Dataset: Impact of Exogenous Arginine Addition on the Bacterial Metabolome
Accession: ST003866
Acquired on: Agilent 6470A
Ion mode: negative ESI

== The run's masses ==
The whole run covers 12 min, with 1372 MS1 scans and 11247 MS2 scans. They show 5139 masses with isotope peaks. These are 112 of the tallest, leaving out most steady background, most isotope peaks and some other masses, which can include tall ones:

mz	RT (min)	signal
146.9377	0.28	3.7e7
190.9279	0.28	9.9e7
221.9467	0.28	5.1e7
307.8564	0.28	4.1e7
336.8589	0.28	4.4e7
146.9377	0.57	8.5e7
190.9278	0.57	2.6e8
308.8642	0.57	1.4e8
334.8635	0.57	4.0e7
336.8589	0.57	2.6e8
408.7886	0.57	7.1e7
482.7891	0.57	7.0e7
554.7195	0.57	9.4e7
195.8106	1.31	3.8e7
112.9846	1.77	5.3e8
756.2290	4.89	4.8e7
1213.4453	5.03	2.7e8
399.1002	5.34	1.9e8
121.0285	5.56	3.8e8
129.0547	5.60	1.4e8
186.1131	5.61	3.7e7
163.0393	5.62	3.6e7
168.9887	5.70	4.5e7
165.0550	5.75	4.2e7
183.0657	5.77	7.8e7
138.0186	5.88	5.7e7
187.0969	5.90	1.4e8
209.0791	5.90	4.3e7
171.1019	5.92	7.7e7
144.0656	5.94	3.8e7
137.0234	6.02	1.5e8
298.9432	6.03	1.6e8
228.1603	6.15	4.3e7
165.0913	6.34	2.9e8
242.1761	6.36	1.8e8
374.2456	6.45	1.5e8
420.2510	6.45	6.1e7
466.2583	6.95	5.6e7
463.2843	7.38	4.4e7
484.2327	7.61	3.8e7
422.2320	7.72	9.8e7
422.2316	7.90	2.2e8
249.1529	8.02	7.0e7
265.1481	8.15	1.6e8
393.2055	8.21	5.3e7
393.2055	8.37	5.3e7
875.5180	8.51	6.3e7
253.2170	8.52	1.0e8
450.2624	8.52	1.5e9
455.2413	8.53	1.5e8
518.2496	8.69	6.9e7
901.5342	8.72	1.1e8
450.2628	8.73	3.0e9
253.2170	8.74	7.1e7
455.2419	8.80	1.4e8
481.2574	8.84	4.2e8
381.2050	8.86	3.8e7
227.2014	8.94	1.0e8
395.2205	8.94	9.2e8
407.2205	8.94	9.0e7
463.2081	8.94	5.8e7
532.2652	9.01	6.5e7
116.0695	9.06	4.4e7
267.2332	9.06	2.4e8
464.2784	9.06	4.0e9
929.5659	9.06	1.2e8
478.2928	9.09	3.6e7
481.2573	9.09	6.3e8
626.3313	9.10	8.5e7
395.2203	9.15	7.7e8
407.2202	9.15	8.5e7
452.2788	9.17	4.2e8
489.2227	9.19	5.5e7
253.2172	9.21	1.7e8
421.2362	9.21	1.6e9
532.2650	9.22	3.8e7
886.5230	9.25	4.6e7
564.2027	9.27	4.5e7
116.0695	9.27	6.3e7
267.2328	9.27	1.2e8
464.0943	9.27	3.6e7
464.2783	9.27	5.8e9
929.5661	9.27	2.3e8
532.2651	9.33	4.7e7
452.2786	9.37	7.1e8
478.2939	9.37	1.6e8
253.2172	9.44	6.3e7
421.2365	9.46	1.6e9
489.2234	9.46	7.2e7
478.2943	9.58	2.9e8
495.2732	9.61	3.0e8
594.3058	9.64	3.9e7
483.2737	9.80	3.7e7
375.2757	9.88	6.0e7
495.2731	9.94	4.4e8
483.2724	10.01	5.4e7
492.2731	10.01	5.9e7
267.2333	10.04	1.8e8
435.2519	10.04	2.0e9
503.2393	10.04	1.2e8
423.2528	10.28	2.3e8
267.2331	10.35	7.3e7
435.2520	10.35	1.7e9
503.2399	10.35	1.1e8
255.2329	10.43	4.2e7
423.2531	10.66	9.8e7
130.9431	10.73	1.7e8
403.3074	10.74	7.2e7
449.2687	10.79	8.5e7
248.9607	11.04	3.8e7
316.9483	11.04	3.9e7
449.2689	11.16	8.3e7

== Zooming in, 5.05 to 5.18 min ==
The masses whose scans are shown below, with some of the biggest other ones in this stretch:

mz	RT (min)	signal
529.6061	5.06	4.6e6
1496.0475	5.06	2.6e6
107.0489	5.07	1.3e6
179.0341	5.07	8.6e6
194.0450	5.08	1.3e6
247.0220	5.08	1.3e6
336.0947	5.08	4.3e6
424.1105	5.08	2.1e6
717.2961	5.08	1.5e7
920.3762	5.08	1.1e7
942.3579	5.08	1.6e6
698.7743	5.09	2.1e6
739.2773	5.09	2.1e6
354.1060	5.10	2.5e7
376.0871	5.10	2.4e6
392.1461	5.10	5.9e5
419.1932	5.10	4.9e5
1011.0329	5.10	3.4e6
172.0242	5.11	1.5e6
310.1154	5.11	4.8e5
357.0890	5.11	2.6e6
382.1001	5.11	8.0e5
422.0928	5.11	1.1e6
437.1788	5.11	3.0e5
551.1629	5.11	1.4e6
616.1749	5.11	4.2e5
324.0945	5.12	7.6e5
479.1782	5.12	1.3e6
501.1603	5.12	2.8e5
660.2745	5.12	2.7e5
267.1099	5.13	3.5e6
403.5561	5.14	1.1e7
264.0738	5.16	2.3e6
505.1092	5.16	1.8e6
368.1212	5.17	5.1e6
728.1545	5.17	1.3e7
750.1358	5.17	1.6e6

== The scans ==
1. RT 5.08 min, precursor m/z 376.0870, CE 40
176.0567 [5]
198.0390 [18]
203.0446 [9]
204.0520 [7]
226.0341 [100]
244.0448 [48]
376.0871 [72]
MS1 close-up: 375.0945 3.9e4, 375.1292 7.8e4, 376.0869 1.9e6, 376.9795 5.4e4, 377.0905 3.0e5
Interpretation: Ion C13H15N5NaO7-, likely [M+Na-2H]- of C13H17N5O7; structure open. Likely class: Purine nucleosides. Another ion of the same compound would help confirm this.
Fragment ions: 376.0871 precursor; 203.0446 C10H7N2O3-; 176.0567 C7H6N5O-

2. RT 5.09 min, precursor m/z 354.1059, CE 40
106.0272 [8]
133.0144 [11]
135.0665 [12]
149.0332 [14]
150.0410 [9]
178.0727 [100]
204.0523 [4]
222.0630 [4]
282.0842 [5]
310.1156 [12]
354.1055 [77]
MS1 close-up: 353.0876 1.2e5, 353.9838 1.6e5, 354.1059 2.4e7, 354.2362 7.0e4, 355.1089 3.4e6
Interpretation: Comes out with scan 1, and the two masses fit one molecule, C13H17N5O7, as [M+Na-2H]- there and [M-H]- here. The ion is then C13H16N5O7-.
Fragment ions: 354.1055 precursor; 310.1156 C12H16N5O5- loss of CO2; 178.0727 C7H8N5O-; 150.0410 C5H4N5O-; 149.0332 C5H3N5O-•; 135.0665 C6H7N4-
Candidates for C13H17N5O7 [M-H]-, with the chance of each: 0.17 CC(Nc1nc(O)c2ncn(C3OC(CO)C(O)C3O)c2n1)C(=O)O; 0.03 CC(C(=O)O)C12N=CN(C3OC(CO)C(O)C3O)C1=NC(=N)NC2=O; 0.80 something else

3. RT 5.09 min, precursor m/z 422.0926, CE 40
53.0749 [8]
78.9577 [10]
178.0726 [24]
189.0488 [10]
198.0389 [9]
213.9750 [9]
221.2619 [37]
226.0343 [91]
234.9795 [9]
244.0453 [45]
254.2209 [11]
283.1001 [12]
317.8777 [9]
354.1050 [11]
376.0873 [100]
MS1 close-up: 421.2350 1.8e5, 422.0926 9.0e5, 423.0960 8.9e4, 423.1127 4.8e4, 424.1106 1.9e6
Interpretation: Appears at about the same time as scan 1, and together they fit one molecule, C13H17N5O7, as [M+Na-2H]- there and [M-H+HCOONa]- here. The ion is then C14H17N5NaO9-.
Fragment ions: 376.0873 C13H15N5NaO7- loss of CH2O2; 354.1050 C13H16N5O7- loss of CHNaO2; 234.9795 C3H4N2NaO9-; 189.0488 C4H10N2NaO5-; 178.0726 C7H8N5O-

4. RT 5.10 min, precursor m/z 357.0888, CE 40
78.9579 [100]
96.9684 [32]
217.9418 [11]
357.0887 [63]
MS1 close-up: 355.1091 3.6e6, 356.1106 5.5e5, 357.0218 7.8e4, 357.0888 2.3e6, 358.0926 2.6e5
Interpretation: Ion formula C11H22N2O7PS-; adduct and structure open.
Fragment ions: 357.0887 precursor; 96.9684 H2O4P-; 78.9579 O3P-

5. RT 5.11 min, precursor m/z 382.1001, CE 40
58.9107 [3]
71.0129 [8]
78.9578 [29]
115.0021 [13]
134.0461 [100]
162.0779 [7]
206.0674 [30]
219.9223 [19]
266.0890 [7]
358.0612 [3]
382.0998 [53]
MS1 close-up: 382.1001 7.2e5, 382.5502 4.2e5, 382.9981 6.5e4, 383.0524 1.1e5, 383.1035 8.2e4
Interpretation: Level 2: S-N6-succinyladenosine | C14H17N5O8 | [M-H]- | O=C(O)CC(Nc1ncnc2c1ncn2C1OC(CO)C(O)C1O)C(=O)O. Belongs to Purine nucleosides.
Fragment ions: 382.0998 precursor; 206.0674 C8H8N5O2-; 162.0779 C7H8N5-; 134.0461 C5H4N5- deprotonated adenine; 115.0021 C4H3O4- (piece *C(CC(=O)O)C(=O)O); 71.0129 C3H3O2-

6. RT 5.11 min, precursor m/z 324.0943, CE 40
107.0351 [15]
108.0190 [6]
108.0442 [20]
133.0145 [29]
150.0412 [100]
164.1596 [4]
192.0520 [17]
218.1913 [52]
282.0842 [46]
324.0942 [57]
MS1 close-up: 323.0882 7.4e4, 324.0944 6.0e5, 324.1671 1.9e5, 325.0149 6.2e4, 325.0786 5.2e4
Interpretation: Ion C12H14N5O6-, likely [M-H]- of C12H15N5O6; structure open. Likely class: Purine nucleosides.
Fragment ions: 324.0942 precursor; 192.0520 C7H6N5O2-; 150.0412 C5H4N5O-; 108.0442 C6H6NO-; 108.0190 C4H2N3O-
Candidates for C12H15N5O6 [M-H]-, with the chance of each: 0.24 CC(=O)NC1=NC(=O)C2N=CN(C3OC(CO)C(O)C3O)C2=N1; 0.04 CC(=O)OCC1OC(n2cnc3c(=O)[nH]c(N)nc32)C(O)C1O; 0.72 something else

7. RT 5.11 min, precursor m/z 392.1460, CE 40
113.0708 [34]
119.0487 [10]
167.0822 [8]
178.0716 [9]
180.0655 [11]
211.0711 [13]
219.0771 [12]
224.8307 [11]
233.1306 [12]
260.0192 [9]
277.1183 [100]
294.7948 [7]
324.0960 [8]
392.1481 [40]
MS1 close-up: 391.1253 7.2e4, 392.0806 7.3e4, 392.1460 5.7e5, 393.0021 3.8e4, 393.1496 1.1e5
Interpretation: Ion C18H22N3O7-, likely [M-H]- of C18H23N3O7; structure open.
Fragment ions: 392.1481 precursor; 324.0960 C17H14N3O4-; 277.1183 C14H17N2O4-; 219.0771 C11H11N2O3-; 211.0711 C9H11N2O4-; 180.0655 C9H10NO3-; 178.0716 C6H12NO5-; 167.0822 C8H11N2O2-; 119.0487 C8H7O-; 113.0708 C5H9N2O-
Candidates for C18H23N3O7 [M-H]-, with the chance of each: 0.44 Asp-Pro-Tyr, NC(CC(=O)O)C(=O)N1CCCC1C(=O)NC(Cc1ccc(O)cc1)C(=O)O; 0.56 something else

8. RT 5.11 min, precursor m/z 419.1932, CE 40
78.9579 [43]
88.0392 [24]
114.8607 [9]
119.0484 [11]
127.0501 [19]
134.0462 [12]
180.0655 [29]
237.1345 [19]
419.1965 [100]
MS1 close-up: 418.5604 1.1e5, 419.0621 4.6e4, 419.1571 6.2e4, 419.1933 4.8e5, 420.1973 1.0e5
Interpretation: Unassigned.

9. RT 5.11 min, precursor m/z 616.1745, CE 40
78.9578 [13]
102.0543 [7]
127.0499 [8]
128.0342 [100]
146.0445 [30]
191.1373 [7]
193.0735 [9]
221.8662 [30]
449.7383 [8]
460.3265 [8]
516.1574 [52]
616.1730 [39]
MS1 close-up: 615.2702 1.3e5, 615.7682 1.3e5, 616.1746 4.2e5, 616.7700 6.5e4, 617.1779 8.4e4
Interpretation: Unassigned.

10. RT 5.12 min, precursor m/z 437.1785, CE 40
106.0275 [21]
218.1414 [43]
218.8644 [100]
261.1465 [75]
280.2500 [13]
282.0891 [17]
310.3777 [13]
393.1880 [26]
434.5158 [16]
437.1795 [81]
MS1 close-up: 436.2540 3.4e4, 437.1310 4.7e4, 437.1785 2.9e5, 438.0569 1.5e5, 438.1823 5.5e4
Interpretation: Losses from the precursor: CO2 to 393.1880, C6H8O6 to 261.1465.

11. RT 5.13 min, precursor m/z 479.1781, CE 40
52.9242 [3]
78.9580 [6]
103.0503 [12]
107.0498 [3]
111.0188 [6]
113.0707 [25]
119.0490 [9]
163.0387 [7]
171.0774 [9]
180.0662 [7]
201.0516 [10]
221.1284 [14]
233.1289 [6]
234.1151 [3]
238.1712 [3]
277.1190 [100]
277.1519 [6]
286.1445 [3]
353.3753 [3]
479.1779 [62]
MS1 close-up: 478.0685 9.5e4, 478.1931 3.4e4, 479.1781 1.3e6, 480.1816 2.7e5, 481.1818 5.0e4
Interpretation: Ion C21H27N4O9-, likely [M-H]- of C21H28N4O9; structure open.
Fragment ions: 479.1779 precursor; 277.1190 C14H17N2O4-; 233.1289 C13H17N2O2-; 221.1284 C12H17N2O2-; 201.0516 C7H9N2O5-; 180.0662 C9H10NO3-; 171.0774 C7H11N2O3-; 163.0387 C9H7O3-; 119.0490 C8H7O-; 113.0707 C5H9N2O-; 111.0188 C4H3N2O2-; 103.0503 C3H7N2O2-
Candidates for C21H28N4O9 [M-H]-, with the chance of each: 0.17 NC(CO)C(=O)NC(CC(=O)O)C(=O)N1CCCC1C(=O)NC(Cc1ccc(O)cc1)C(=O)O (in silico); 0.83 something else

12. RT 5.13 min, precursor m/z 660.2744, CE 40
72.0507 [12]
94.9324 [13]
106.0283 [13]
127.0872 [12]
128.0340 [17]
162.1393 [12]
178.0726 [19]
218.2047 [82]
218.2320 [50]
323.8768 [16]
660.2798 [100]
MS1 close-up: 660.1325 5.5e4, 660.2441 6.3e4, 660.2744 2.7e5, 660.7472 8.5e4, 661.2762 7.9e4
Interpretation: Unassigned.

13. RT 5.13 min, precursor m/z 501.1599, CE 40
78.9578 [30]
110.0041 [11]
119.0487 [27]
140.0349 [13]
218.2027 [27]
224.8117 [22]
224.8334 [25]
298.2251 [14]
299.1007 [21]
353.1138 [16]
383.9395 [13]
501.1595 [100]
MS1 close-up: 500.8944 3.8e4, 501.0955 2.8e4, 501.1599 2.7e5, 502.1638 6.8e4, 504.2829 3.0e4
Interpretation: Appears at about the same time as scan 11, and together they fit one molecule, C21H28N4O9, as [M-H]- there and [M+Na-2H]- here. That would make the ion C21H26N4NaO9-.

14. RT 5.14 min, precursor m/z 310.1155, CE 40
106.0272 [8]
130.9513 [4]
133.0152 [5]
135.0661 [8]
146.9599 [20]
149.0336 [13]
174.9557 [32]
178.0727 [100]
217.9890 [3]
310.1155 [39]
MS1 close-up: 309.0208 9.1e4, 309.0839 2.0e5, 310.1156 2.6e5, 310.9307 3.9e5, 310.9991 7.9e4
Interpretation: Ion formula C12H16N5O5-; adduct and structure open. Likely class: Purine nucleosides.
Fragment ions: 310.1155 precursor; 178.0727 C7H8N5O-; 149.0336 C5H3N5O-•

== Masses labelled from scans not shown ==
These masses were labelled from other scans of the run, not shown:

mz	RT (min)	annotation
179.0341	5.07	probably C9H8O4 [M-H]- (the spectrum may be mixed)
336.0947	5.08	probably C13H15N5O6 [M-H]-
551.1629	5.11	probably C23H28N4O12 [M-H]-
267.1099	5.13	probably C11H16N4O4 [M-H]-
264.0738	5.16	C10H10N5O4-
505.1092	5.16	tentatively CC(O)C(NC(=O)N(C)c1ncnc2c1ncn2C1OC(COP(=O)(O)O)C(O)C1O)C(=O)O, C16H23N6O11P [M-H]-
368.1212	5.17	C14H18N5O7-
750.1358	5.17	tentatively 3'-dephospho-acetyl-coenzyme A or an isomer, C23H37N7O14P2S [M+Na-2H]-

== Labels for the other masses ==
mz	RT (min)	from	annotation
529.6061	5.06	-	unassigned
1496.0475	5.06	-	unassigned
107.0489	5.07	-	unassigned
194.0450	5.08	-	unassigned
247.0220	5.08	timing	probably [M-H+HCOONa]- of the molecule that gives 179.0341 (C9H8O4)
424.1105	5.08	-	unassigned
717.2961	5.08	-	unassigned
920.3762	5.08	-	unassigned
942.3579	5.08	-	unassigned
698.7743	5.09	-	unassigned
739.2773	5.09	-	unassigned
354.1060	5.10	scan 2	probably C13H17N5O7 [M-H]-
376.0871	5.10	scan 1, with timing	probably [M+Na-2H]- of the molecule that gives 354.1060 (C13H17N5O7)
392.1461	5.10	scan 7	probably C18H23N3O7 [M-H]-
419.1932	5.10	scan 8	unassigned
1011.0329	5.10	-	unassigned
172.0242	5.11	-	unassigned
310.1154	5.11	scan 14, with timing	C12H16N5O5-, probably an in-source fragment of the molecule that gives 354.1060 (C13H17N5O7)
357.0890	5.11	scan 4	C11H22N2O7PS-
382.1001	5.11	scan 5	putatively S-N6-succinyladenosine, C14H17N5O8 [M-H]-
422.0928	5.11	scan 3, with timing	probably [M-H+HCOONa]- of the molecule that gives 354.1060 (C13H17N5O7)
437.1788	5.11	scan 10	unassigned
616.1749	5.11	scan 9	unassigned
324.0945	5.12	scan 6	probably C12H15N5O6 [M-H]-
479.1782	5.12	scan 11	probably C21H28N4O9 [M-H]-
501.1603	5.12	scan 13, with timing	probably [M+Na-2H]- of the molecule that gives 479.1782 (C21H28N4O9)
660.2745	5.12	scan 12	unassigned
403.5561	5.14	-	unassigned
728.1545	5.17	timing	probably [M-H]- of the molecule that gives 750.1358 (tentatively 3'-dephospho-acetyl-coenzyme A or an isomer)

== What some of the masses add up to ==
- At 5.07 min, 2 masses probably come from one molecule, C9H8O4: 179.0341 [M-H]- and 247.0220 [M-H+HCOONa]-.
- At 5.10 min, 4 masses probably come from one molecule, C13H17N5O7: 354.1060 [M-H]-, 376.0871 [M+Na-2H]-, 422.0928 [M-H+HCOONa]- and 310.1154 fragment.
- At 5.12 min, 2 masses probably come from one molecule, C21H28N4O9: 479.1782 [M-H]- and 501.1603 [M+Na-2H]-.
- At 5.17 min, 2 masses probably come from one molecule, tentatively 3'-dephospho-acetyl-coenzyme A or an isomer (C23H37N7O14P2S): 750.1358 [M+Na-2H]- and 728.1545 [M-H]-.